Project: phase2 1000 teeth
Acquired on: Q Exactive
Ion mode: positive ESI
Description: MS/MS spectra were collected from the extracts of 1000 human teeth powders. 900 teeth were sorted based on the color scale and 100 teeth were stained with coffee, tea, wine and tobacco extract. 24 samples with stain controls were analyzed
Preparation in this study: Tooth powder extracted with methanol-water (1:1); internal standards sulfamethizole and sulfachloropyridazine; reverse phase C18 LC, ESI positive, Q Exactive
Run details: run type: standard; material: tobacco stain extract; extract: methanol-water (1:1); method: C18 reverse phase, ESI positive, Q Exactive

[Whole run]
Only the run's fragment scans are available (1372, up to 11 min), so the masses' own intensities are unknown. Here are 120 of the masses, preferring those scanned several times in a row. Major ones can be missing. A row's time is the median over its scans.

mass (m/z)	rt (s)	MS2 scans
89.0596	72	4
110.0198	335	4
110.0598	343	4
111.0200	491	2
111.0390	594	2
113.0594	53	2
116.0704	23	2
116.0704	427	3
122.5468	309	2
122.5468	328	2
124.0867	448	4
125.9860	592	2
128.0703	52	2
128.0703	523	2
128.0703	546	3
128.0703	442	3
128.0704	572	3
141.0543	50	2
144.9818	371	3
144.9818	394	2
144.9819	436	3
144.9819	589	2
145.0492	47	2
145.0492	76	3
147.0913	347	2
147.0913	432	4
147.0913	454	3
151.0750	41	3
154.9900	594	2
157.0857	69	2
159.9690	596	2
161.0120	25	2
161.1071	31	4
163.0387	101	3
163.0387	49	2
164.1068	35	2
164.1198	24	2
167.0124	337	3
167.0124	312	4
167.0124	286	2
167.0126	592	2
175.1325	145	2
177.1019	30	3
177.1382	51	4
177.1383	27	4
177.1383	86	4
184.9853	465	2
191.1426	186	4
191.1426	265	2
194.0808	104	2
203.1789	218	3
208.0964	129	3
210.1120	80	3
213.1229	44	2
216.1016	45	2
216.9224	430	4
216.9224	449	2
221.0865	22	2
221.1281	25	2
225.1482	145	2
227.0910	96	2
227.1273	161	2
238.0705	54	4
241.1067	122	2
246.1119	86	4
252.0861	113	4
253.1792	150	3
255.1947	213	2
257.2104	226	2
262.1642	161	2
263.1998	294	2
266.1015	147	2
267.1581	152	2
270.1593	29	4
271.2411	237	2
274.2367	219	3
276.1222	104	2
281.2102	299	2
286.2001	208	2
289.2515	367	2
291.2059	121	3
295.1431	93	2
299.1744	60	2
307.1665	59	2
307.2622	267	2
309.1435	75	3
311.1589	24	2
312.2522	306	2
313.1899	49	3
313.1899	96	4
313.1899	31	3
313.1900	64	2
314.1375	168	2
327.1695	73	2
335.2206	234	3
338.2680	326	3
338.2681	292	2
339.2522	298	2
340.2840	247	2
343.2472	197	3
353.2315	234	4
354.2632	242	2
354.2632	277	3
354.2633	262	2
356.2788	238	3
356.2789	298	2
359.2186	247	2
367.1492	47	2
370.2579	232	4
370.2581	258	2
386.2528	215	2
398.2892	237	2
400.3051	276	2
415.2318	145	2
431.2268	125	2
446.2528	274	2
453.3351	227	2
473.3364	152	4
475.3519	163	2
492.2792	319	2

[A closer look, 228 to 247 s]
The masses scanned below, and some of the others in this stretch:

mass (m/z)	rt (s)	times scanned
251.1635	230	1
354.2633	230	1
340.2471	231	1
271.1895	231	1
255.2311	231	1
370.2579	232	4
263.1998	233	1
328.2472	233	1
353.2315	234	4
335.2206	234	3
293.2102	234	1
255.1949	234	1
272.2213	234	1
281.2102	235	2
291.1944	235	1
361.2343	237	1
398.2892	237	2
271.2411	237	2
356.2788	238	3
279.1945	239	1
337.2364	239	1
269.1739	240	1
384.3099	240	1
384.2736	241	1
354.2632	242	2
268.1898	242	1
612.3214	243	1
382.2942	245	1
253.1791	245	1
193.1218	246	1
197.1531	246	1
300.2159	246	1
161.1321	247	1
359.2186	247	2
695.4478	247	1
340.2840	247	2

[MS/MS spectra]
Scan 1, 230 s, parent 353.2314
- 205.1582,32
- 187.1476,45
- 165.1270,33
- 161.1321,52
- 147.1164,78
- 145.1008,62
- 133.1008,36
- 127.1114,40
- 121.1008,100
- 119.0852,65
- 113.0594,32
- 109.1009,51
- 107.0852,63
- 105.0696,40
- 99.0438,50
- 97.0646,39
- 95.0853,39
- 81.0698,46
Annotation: Composition C20H33O5+; not identified further. (p = 1.00).
Annotated peaks:
  81.0698 C6H9+
  95.0853 C7H11+
  97.0646 C6H9O+
  99.0438 C5H7O2+
  105.0696 C8H9+
  107.0852 C8H11+
  109.1009 C8H13+
  113.0594 C6H9O2+
  119.0852 C9H11+
  121.1008 C9H13+
  127.1114 C8H15O+
  133.1008 C10H13+
  145.1008 C11H13+
  147.1164 C11H15+
  161.1321 C12H17+ (C8H16O5 lost)
  165.1270 C11H17O+ (C9H16O4 lost)
  187.1476 C14H19+ (C6H14O5 lost)
  205.1582 C14H21O+ (C6H12O4 lost)

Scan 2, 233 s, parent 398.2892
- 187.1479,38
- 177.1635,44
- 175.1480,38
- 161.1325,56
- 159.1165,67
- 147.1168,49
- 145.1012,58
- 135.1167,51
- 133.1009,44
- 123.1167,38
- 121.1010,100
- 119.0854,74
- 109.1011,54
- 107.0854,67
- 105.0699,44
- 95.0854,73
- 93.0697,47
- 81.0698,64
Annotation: Composition C22H40NO5+; not identified further. (p = 1.00). Likely class: Prenol lipids.
Annotated peaks:
  81.0698 C6H9+
  93.0697 C7H9+
  95.0854 C7H11+
  105.0699 C8H9+
  107.0854 C8H11+
  109.1011 C8H13+
  119.0854 C9H11+
  121.1010 C9H13+
  123.1167 C9H15+
  133.1009 C10H13+
  135.1167 C10H15+
  145.1012 C11H13+
  147.1168 C11H15+
  159.1165 C12H15+
  161.1325 C12H17+
  175.1480 C13H19+
  177.1635 C13H21+
  187.1479 C14H19+

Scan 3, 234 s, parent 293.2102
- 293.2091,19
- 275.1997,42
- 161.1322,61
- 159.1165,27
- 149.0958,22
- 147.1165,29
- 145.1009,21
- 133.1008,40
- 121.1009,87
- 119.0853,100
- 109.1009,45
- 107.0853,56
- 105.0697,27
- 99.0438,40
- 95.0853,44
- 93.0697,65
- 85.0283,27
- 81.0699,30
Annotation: Composition C18H29O3+; not identified further. (p = 1.00).
Annotated peaks:
  81.0699 C6H9+
  85.0283 C4H5O2+
  93.0697 C7H9+
  95.0853 C7H11+ (C11H18O3 lost)
  99.0438 C5H7O2+ (C13H22O lost)
  105.0697 C8H9+ (C10H20O3 lost)
  107.0853 C8H11+ (C10H18O3 lost)
  109.1009 C8H13+ (C10H16O3 lost)
  119.0853 C9H11+ (C9H18O3 lost)
  121.1009 C9H13+ (C9H16O3 lost)
  133.1008 C10H13+ (C8H16O3 lost)
  145.1009 C11H13+ (C7H16O3 lost)
  147.1165 C11H15+ (C7H14O3 lost)
  149.0958 C10H13O+ (C8H16O2 lost)
  159.1165 C12H15+ (C6H14O3 lost)
  161.1322 C12H17+ (C6H12O3 lost)
  275.1997 C18H27O2+ (H2O lost)
  293.2091 precursor

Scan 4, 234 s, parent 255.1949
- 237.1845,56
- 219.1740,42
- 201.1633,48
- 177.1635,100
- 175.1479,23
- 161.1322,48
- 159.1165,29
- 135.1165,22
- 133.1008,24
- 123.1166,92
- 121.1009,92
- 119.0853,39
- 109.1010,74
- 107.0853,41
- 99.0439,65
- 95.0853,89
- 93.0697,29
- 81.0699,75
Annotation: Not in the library, but it fragments like 7-methylidene-10-oxo-4-propan-2-ylundec-5-enoic acid (C=C(C=CC(CCC(=O)O)C(C)C)CCC(C)=O) offset by +2.0157 = +H2. So [M+H]+ of C15H26O3. Likely change: two more hydrogens (a reduced form). The scaffold is a hypothesis.
Annotated peaks:
  81.0699 C6H9+ (C9H18O3 lost)
  93.0697 C7H9+ (C8H18O3 lost)
  95.0853 C7H11+ (C8H16O3 lost)
  99.0439 C5H7O2+ (C10H20O lost)
  107.0853 C8H11+ (C7H16O3 lost)
  109.1010 C8H13+ (C7H14O3 lost)
  119.0853 C9H11+
  121.1009 C9H13+ (C6H14O3 lost)
  123.1166 C9H15+ (C6H12O3 lost)
  133.1008 C10H13+
  135.1165 C10H15+ (C5H12O3 lost)
  159.1165 C12H15+
  161.1322 C12H17+
  175.1479 C13H19+
  177.1635 C13H21+ (C2H6O3 lost)
  201.1633 C15H21+ (3 H2O lost)
  219.1740 C15H23O+ (2 H2O lost)
  237.1845 C15H25O2+ (H2O lost)

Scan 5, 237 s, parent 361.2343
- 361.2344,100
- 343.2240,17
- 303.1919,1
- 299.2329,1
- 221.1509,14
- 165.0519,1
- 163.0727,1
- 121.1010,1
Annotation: Ion C20H34NaO4+, likely [M+Na]+ of C20H34O4; structure open. (p = 0.98).
Annotated peaks:
  121.1010 C9H13+
  163.0727 C8H12NaO2+ (C12H22O2 lost)
  165.0519 C7H10NaO3+ (C13H24O lost)
  221.1509 C12H22NaO2+ (C8H12O2 lost)
  299.2329 C19H32NaO+ (CH2O3 lost)
  303.1919 C17H28NaO3+ (C3H6O lost)
  343.2240 C20H32NaO3+ (H2O lost)
  361.2344 precursor

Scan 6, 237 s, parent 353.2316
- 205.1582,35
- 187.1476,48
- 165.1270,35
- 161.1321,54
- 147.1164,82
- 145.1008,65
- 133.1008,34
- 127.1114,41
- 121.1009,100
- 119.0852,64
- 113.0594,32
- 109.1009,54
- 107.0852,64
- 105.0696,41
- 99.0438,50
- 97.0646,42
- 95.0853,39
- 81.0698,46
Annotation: Composition C20H33O5+; not identified further. (p = 1.00).
Annotated peaks:
  81.0698 C6H9+
  95.0853 C7H11+
  97.0646 C6H9O+
  99.0438 C5H7O2+
  105.0696 C8H9+
  107.0852 C8H11+
  109.1009 C8H13+
  113.0594 C6H9O2+
  119.0852 C9H11+
  121.1009 C9H13+
  127.1114 C8H15O+
  133.1008 C10H13+
  145.1008 C11H13+
  147.1164 C11H15+
  161.1321 C12H17+ (C8H16O5 lost)
  165.1270 C11H17O+ (C9H16O4 lost)
  187.1476 C14H19+ (C6H14O5 lost)
  205.1582 C14H21O+ (C6H12O4 lost)

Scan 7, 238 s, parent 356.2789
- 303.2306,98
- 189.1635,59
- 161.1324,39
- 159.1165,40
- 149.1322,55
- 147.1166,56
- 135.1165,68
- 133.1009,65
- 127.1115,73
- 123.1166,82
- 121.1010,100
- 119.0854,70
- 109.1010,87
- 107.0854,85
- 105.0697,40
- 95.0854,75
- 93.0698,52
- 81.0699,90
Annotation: Appears at about the same time as scan 5, and together they fit one molecule, C20H34O4, as [M+Na]+ there and [M+NH4]+ here. The ion is then C20H38NO4+.
Annotated peaks:
  81.0699 C6H9+
  93.0698 C7H9+
  95.0854 C7H11+
  105.0697 C8H9+
  107.0854 C8H11+
  109.1010 C8H13+
  119.0854 C9H11+
  121.1010 C9H13+
  123.1166 C9H15+
  127.1115 C8H15O+
  133.1009 C10H13+
  135.1165 C10H15+
  147.1166 C11H15+
  149.1322 C11H17+
  159.1165 C12H15+
  161.1324 C12H17+
  189.1635 C14H21+
  303.2306 C20H31O2+ (2 H2O + NH3 lost)

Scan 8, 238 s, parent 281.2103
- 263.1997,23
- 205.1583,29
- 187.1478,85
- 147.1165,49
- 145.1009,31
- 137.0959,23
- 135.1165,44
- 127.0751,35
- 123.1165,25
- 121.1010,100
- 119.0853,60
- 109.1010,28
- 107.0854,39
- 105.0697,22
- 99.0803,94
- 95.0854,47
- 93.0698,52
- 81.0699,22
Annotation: Composition C17H29O3+; not identified further. (p = 0.99).
Annotated peaks:
  81.0699 C6H9+
  93.0698 C7H9+ (C10H20O3 lost)
  95.0854 C7H11+ (C10H18O3 lost)
  99.0803 C6H11O+ (C11H18O2 lost)
  105.0697 C8H9+ (C9H20O3 lost)
  107.0854 C8H11+ (C9H18O3 lost)
  109.1010 C8H13+ (C9H16O3 lost)
  119.0853 C9H11+ (C8H18O3 lost)
  121.1010 C9H13+ (C8H16O3 lost)
  123.1165 C9H15+ (C8H14O3 lost)
  127.0751 C7H11O2+ (C10H18O lost)
  135.1165 C10H15+ (C7H14O3 lost)
  137.0959 C9H13O+ (C8H16O2 lost)
  145.1009 C11H13+
  147.1165 C11H15+ (C6H14O3 lost)
  187.1478 C14H19+
  205.1583 C14H21O+ (C3H8O2 lost)
  263.1997 C17H27O2+ (H2O lost)

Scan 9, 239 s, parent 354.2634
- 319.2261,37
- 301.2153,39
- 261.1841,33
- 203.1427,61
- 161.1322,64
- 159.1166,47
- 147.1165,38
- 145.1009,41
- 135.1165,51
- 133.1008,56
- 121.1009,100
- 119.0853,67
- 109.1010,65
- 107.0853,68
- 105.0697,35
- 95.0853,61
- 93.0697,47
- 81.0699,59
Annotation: Ion C20H36NO4+, likely [M+NH4]+ of C20H32O4; structure open. (p = 0.97). Likely class: Prenol lipids.
Annotated peaks:
  81.0699 C6H9+
  93.0697 C7H9+
  95.0853 C7H11+
  105.0697 C8H9+
  107.0853 C8H11+
  109.1010 C8H13+
  119.0853 C9H11+
  121.1009 C9H13+
  133.1008 C10H13+
  135.1165 C10H15+
  145.1009 C11H13+
  147.1165 C11H15+
  159.1166 C12H15+
  161.1322 C12H17+ (C8H19NO4 lost)
  261.1841 C17H25O2+
  301.2153 C20H29O2+ (2 H2O + NH3 lost)
  319.2261 C20H31O3+ (H2O + NH3 lost)

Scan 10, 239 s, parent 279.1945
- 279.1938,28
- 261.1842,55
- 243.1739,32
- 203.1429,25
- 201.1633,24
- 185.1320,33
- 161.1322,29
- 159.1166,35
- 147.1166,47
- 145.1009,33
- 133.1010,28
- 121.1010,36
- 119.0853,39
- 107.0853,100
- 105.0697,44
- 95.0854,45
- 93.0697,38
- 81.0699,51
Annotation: Composition C17H27O3+; not identified further. (p = 1.00).
Annotated peaks:
  81.0699 C6H9+ (C11H18O3 lost)
  93.0697 C7H9+ (C10H18O3 lost)
  95.0854 C7H11+ (C10H16O3 lost)
  105.0697 C8H9+ (C9H18O3 lost)
  107.0853 C8H11+ (C9H16O3 lost)
  119.0853 C9H11+ (C8H16O3 lost)
  121.1010 C9H13+ (C8H14O3 lost)
  133.1010 C10H13+ (C7H14O3 lost)
  145.1009 C11H13+ (C6H14O3 lost)
  147.1166 C11H15+ (C6H12O3 lost)
  159.1166 C12H15+ (C5H12O3 lost)
  161.1322 C12H17+ (C5H10O3 lost)
  185.1320 C14H17+
  201.1633 C15H21+ (C2H6O3 lost)
  203.1429 C14H19O+ (C3H8O2 lost)
  243.1739 C17H23O+ (2 H2O lost)
  261.1842 C17H25O2+ (H2O lost)
  279.1938 precursor

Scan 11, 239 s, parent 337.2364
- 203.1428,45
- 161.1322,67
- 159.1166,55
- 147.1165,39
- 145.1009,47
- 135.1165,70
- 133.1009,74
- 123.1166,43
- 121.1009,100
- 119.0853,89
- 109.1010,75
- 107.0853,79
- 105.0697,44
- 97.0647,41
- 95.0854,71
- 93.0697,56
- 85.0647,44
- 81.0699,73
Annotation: Composition C20H33O4+; not identified further. (p = 1.00).
Annotated peaks:
  81.0699 C6H9+
  85.0647 C5H9O+
  93.0697 C7H9+
  95.0854 C7H11+
  97.0647 C6H9O+
  105.0697 C8H9+
  107.0853 C8H11+
  109.1010 C8H13+
  119.0853 C9H11+
  121.1009 C9H13+
  123.1166 C9H15+
  133.1009 C10H13+
  135.1165 C10H15+
  145.1009 C11H13+ (C9H20O4 lost)
  147.1165 C11H15+ (C9H18O4 lost)
  159.1166 C12H15+ (C8H18O4 lost)
  161.1322 C12H17+ (C8H16O4 lost)
  203.1428 C14H19O+ (C6H14O3 lost)

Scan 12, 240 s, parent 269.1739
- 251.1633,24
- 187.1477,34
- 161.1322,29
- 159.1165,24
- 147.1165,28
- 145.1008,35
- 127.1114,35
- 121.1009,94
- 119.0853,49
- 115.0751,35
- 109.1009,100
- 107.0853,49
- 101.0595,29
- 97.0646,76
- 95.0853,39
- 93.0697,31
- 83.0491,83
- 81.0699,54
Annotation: Composition C15H25O4+; not identified further. (p = 1.00).
Annotated peaks:
  81.0699 C6H9+ (C9H16O4 lost)
  83.0491 C5H7O+ (C10H18O3 lost)
  93.0697 C7H9+ (C8H16O4 lost)
  95.0853 C7H11+ (C8H14O4 lost)
  97.0646 C6H9O+ (C9H16O3 lost)
  101.0595 C5H9O2+ (C10H16O2 lost)
  107.0853 C8H11+ (C7H14O4 lost)
  109.1009 C8H13+ (C7H12O4 lost)
  115.0751 C6H11O2+ (C9H14O2 lost)
  119.0853 C9H11+ (C6H14O4 lost)
  121.1009 C9H13+ (C6H12O4 lost)
  127.1114 C8H15O+ (C7H10O3 lost)
  145.1008 C11H13+
  147.1165 C11H15+ (C4H10O4 lost)
  159.1165 C12H15+
  161.1322 C12H17+ (C3H8O4 lost)
  187.1477 C14H19+
  251.1633 C15H23O3+ (H2O lost)

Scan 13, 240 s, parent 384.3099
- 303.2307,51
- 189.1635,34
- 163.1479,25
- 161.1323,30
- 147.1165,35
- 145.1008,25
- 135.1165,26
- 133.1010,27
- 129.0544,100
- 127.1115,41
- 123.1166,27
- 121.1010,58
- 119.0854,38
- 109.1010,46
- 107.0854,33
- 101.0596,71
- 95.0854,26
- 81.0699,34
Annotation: Best ion formula, uncertain: C22H42NO4+. (p = 0.72).
Annotated peaks:
  81.0699 C6H9+
  95.0854 C7H11+
  101.0596 C5H9O2+
  107.0854 C8H11+
  109.1010 C8H13+
  119.0854 C9H11+
  121.1010 C9H13+
  123.1166 C9H15+
  127.1115 C8H15O+
  129.0544 C6H9O3+
  133.1010 C10H13+
  135.1165 C10H15+
  145.1008 C11H13+
  147.1165 C11H15+
  161.1323 C12H17+
  163.1479 C12H19+
  189.1635 C14H21+
  303.2307 C20H31O2+

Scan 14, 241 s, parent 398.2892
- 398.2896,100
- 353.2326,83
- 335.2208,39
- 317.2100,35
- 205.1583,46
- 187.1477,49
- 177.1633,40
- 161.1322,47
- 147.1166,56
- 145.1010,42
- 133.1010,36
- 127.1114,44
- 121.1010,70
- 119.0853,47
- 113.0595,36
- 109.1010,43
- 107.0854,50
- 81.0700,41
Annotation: Composition C22H40NO5+; not identified further. (p = 1.00). Likely class: Prenol lipids.
Annotated peaks:
  81.0700 C6H9+
  107.0854 C8H11+
  109.1010 C8H13+
  113.0595 C6H9O2+
  119.0853 C9H11+
  121.1010 C9H13+
  127.1114 C8H15O+
  133.1010 C10H13+
  145.1010 C11H13+
  147.1166 C11H15+
  161.1322 C12H17+
  177.1633 C13H21+
  187.1477 C14H19+
  205.1583 C14H21O+ (C8H19NO4 lost)
  317.2100 C20H29O3+
  335.2208 C20H31O4+
  353.2326 C20H33O5+ (C2H7N lost)
  398.2896 precursor

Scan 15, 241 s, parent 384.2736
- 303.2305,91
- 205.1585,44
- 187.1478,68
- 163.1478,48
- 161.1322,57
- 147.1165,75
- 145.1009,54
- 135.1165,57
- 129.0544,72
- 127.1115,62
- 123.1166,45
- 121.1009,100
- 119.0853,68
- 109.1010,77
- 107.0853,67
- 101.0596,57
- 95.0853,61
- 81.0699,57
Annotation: Best ion formula, uncertain: C21H38NO5+. (p = 0.89).
Annotated peaks:
  81.0699 C6H9+
  95.0853 C7H11+
  101.0596 C5H9O2+
  107.0853 C8H11+
  109.1010 C8H13+
  119.0853 C9H11+
  121.1009 C9H13+
  123.1166 C9H15+
  127.1115 C8H15O+
  129.0544 C6H9O3+
  135.1165 C10H15+
  145.1009 C11H13+
  147.1165 C11H15+
  161.1322 C12H17+
  163.1478 C12H19+
  187.1478 C14H19+
  205.1585 C14H21O+ (C7H17NO4 lost)
  303.2305 C20H31O2+

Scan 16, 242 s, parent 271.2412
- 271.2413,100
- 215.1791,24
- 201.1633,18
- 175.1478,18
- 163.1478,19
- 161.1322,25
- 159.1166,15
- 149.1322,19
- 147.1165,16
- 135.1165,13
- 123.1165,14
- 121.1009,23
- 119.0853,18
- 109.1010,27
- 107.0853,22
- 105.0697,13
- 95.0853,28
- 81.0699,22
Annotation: Composition C20H31+; not identified further. (p = 1.00).
Annotated peaks:
  81.0699 C6H9+ (C14H22 lost)
  95.0853 C7H11+ (C13H20 lost)
  105.0697 C8H9+ (C12H22 lost)
  107.0853 C8H11+ (C12H20 lost)
  109.1010 C8H13+ (C12H18 lost)
  119.0853 C9H11+ (C11H20 lost)
  121.1009 C9H13+ (C11H18 lost)
  123.1165 C9H15+ (C11H16 lost)
  135.1165 C10H15+ (C10H16 lost)
  147.1165 C11H15+ (C9H16 lost)
  149.1322 C11H17+ (C9H14 lost)
  159.1166 C12H15+ (C8H16 lost)
  161.1322 C12H17+ (C8H14 lost)
  163.1478 C12H19+ (C8H12 lost)
  175.1478 C13H19+ (C7H12 lost)
  201.1633 C15H21+ (C5H10 lost)
  215.1791 C16H23+ (C4H8 lost)
  271.2413 precursor

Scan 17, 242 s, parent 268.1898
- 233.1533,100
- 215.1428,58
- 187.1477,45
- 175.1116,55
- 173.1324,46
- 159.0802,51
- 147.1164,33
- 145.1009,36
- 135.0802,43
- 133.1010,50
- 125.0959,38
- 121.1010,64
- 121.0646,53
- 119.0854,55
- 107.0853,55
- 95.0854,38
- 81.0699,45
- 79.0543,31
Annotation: Ion C15H26NO3+, likely [M+NH4]+ of C15H22O3; structure open. (p = 0.94).
Annotated peaks:
  79.0543 C6H7+ (C9H19NO3 lost)
  81.0699 C6H9+ (C9H17NO3 lost)
  95.0854 C7H11+ (C8H15NO3 lost)
  107.0853 C8H11+ (C7H15NO3 lost)
  119.0854 C9H11+ (C6H15NO3 lost)
  121.0646 C8H9O+ (C7H17NO2 lost)
  121.1010 C9H13+ (C6H13NO3 lost)
  125.0959 C8H13O+ (C7H13NO2 lost)
  133.1010 C10H13+ (C5H13NO3 lost)
  135.0802 C9H11O+ (C6H15NO2 lost)
  145.1009 C11H13+
  147.1164 C11H15+ (C4H11NO3 lost)
  173.1324 C13H17+
  175.1116 C12H15O+
  187.1477 C14H19+
  215.1428 C15H19O+ (2 H2O + NH3 lost)
  233.1533 C15H21O2+ (H2O + NH3 lost)

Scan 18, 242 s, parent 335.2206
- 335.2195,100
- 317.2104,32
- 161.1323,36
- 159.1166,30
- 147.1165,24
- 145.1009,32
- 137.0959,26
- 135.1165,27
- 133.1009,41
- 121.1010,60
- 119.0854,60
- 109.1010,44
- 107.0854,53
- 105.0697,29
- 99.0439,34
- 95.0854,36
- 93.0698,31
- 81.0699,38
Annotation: Composition C20H31O4+; not identified further. (p = 1.00).
Annotated peaks:
  81.0699 C6H9+
  93.0698 C7H9+
  95.0854 C7H11+
  99.0439 C5H7O2+
  105.0697 C8H9+
  107.0854 C8H11+
  109.1010 C8H13+
  119.0854 C9H11+
  121.1010 C9H13+
  133.1009 C10H13+
  135.1165 C10H15+
  137.0959 C9H13O+ (C11H18O3 lost)
  145.1009 C11H13+ (C9H18O4 lost)
  147.1165 C11H15+ (C9H16O4 lost)
  159.1166 C12H15+ (C8H16O4 lost)
  161.1323 C12H17+ (C8H14O4 lost)
  317.2104 C20H29O3+ (H2O lost)
  335.2195 precursor

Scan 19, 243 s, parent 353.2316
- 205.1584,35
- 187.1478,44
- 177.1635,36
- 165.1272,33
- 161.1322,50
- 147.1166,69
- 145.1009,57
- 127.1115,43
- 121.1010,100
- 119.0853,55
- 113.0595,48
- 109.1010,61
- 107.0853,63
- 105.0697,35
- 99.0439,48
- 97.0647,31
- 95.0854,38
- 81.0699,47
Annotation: Composition C20H33O5+; not identified further. (p = 1.00).
Annotated peaks:
  81.0699 C6H9+
  95.0854 C7H11+
  97.0647 C6H9O+
  99.0439 C5H7O2+
  105.0697 C8H9+
  107.0853 C8H11+
  109.1010 C8H13+
  113.0595 C6H9O2+
  119.0853 C9H11+
  121.1010 C9H13+
  127.1115 C8H15O+
  145.1009 C11H13+
  147.1166 C11H15+
  161.1322 C12H17+ (C8H16O5 lost)
  165.1272 C11H17O+ (C9H16O4 lost)
  177.1635 C13H21+ (C7H12O5 lost)
  187.1478 C14H19+ (C6H14O5 lost)
  205.1584 C14H21O+ (C6H12O4 lost)

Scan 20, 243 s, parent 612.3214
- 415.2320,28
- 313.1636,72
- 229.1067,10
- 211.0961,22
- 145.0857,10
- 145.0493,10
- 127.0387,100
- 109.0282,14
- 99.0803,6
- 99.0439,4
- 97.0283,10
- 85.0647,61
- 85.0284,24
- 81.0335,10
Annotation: Ion C27H50NO14+, likely [M+NH4]+ of C27H46O14; structure open. (p = 0.99). Likely class: Saccharolipids.
Possible structures for C27H46O14 [M+NH4]+ (probability):
  O-acyl sugar AS3, CCC(C)C(=O)OC1C(CO)OC(OC2(CO)OC(CO)C(O)C2O)C(OC(=O)C(C)CC)C1OC(=O)C(C)CC (18%)
  CC(C)CC(=O)OC1C(CO)OC(OC2(CO)OC(CO)C(O)C2O)C(OC(=O)CC(C)C)C1OC(=O)CC(C)C (4%)
  something else (78%)
Annotated peaks:
  81.0335 C5H5O+
  85.0284 C4H5O2+
  85.0647 C5H9O+
  97.0283 C5H5O2+
  99.0439 C5H7O2+
  99.0803 C6H11O+
  109.0282 C6H5O2+
  127.0387 C6H7O3+
  145.0493 C6H9O4+
  145.0857 C7H13O3+
  211.0961 C11H15O4+
  229.1067 C11H17O5+
  313.1636 C16H25O6+
  415.2320 C21H35O8+ (C6H15NO6 lost)

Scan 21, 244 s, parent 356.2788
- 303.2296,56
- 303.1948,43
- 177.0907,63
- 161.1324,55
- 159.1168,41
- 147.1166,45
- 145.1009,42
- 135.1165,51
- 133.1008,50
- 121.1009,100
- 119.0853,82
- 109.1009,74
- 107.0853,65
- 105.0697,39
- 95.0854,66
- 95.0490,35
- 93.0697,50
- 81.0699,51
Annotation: Appears at about the same time as scan 5, and together they fit one molecule, C20H34O4, as [M+Na]+ there and [M+NH4]+ here. That would make the ion C20H38NO4+.
Annotated peaks:
  81.0699 C6H9+
  93.0697 C7H9+
  95.0490 C6H7O+
  95.0854 C7H11+
  105.0697 C8H9+
  107.0853 C8H11+
  109.1009 C8H13+
  119.0853 C9H11+
  121.1009 C9H13+
  133.1008 C10H13+
  135.1165 C10H15+
  145.1009 C11H13+
  147.1166 C11H15+
  159.1168 C12H15+
  161.1324 C12H17+
  177.0907 C11H13O2+

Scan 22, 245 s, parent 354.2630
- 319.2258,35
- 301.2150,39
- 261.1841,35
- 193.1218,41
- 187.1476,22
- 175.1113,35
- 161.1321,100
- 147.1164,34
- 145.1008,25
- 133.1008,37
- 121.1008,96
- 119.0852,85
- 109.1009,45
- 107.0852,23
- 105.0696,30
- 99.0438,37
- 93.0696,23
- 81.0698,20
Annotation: Composition C20H36NO4+; not identified further. (p = 1.00).
Annotated peaks:
  81.0698 C6H9+
  93.0696 C7H9+
  99.0438 C5H7O2+
  105.0696 C8H9+
  107.0852 C8H11+
  109.1009 C8H13+
  119.0852 C9H11+
  121.1008 C9H13+
  133.1008 C10H13+
  145.1008 C11H13+
  147.1164 C11H15+
  161.1321 C12H17+ (C8H19NO4 lost)
  175.1113 C12H15O+
  187.1476 C14H19+
  193.1218 C12H17O2+ (C8H19NO2 lost)
  261.1841 C17H25O2+
  301.2150 C20H29O2+ (2 H2O + NH3 lost)
  319.2258 C20H31O3+ (H2O + NH3 lost)

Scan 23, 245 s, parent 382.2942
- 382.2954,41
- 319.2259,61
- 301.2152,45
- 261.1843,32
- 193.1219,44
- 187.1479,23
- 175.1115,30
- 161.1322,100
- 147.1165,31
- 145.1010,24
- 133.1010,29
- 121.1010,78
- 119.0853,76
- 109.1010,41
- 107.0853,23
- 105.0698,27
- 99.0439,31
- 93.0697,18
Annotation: Best ion formula, uncertain: C22H40NO4+. (p = 0.80).
Annotated peaks:
  93.0697 C7H9+
  99.0439 C5H7O2+
  105.0698 C8H9+
  107.0853 C8H11+
  109.1010 C8H13+
  119.0853 C9H11+
  121.1010 C9H13+
  133.1010 C10H13+
  145.1010 C11H13+
  147.1165 C11H15+
  161.1322 C12H17+
  175.1115 C12H15O+
  187.1479 C14H19+
  193.1219 C12H17O2+ (C10H23NO2 lost)
  301.2152 C20H29O2+
  319.2259 C20H31O3+
  382.2954 precursor

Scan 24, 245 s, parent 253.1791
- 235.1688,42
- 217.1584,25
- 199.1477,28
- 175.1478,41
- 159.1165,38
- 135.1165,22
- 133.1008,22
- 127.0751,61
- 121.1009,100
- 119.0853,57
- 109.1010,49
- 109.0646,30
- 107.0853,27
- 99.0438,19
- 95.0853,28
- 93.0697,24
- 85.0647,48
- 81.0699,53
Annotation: Ion C15H25O3+, likely [M+H]+ of C15H24O3; structure open. (p = 0.95).
Possible structures for C15H24O3 [M+H]+ (probability):
  tricinonoic acid, C=C(C=CC(CCC(C)=O)C(C)C)CCC(=O)O (15%)
  7-methylidene-10-oxo-4-propan-2-ylundec-5-enoic acid, C=C(C=CC(CCC(=O)O)C(C)C)CCC(C)=O (8%)
  something else (77%)
Annotated peaks:
  81.0699 C6H9+ (C9H16O3 lost)
  85.0647 C5H9O+ (C10H16O2 lost)
  93.0697 C7H9+ (C8H16O3 lost)
  95.0853 C7H11+ (C8H14O3 lost)
  99.0438 C5H7O2+ (C10H18O lost)
  107.0853 C8H11+ (C7H14O3 lost)
  109.0646 C7H9O+ (C8H16O2 lost)
  109.1010 C8H13+ (C7H12O3 lost)
  119.0853 C9H11+ (C6H14O3 lost)
  121.1009 C9H13+ (C6H12O3 lost)
  127.0751 C7H11O2+ (C8H14O lost)
  133.1008 C10H13+ (C5H12O3 lost)
  135.1165 C10H15+ (C5H10O3 lost)
  159.1165 C12H15+
  175.1478 C13H19+ (C2H6O3 lost)
  199.1477 C15H19+ (3 H2O lost)
  217.1584 C15H21O+ (2 H2O lost)
  235.1688 C15H23O2+ (H2O lost)

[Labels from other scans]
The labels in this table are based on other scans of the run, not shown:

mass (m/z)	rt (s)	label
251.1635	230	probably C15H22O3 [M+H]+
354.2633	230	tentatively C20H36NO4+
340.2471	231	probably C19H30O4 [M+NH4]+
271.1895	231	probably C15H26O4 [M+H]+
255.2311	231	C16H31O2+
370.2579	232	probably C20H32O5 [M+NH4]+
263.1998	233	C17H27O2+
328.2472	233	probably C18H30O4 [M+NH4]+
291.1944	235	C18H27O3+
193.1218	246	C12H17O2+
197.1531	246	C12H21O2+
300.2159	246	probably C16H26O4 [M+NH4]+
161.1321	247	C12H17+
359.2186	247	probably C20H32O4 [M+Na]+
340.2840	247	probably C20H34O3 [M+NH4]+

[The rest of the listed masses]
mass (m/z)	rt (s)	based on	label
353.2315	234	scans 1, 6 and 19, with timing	probably [M+H]+ of the molecule that gives 370.2579 (C20H32O5)
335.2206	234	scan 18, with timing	probably [M+H-H2O]+ of the molecule that gives 370.2579 (C20H32O5)
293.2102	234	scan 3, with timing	probably [M+H-H2O]+ of the molecule that gives 328.2472 (C18H30O4)
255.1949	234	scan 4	probably C15H26O3 [M+H]+
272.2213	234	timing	probably [M+NH4]+ of the molecule that gives 255.1949 (C15H26O3)
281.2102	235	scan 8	C17H29O3+
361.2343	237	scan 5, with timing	probably [M+Na]+ of the molecule that gives 356.2788 (C20H34O4)
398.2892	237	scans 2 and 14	C22H40NO5+
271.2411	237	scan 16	C20H31+
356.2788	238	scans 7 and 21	probably C20H34O4 [M+NH4]+
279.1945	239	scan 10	C17H27O3+
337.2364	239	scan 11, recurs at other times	C20H33O4+ (perhaps background, or a peak's tail)
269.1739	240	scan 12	C15H25O4+
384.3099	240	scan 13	tentatively C22H42NO4+
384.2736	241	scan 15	tentatively C21H38NO5+
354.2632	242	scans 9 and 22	probably C20H32O4 [M+NH4]+
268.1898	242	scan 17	probably C15H22O3 [M+NH4]+
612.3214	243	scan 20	probably C27H46O14 [M+NH4]+
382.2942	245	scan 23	tentatively C22H40NO4+
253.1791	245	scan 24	probably C15H24O3 [M+H]+
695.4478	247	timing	probably [2M+Na]+ of the molecule that gives 359.2186 (C20H32O4)

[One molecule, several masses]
- At 232 s, 3 masses probably come from one molecule, C20H32O5: 370.2579 [M+NH4]+, 353.2315 [M+H]+ and 335.2206 [M+H-H2O]+.
- At 233 s, 2 masses probably come from one molecule, C18H30O4: 328.2472 [M+NH4]+ and 293.2102 [M+H-H2O]+.
- At 234 s, 2 masses probably come from one molecule, C15H26O3: 255.1949 [M+H]+ and 272.2213 [M+NH4]+.
- At 238 s, 2 masses probably come from one molecule, C20H34O4: 356.2788 [M+NH4]+ and 361.2343 [M+Na]+.
- At 247 s, 2 masses probably come from one molecule, C20H32O4: 359.2186 [M+Na]+ and 695.4478 [2M+Na]+.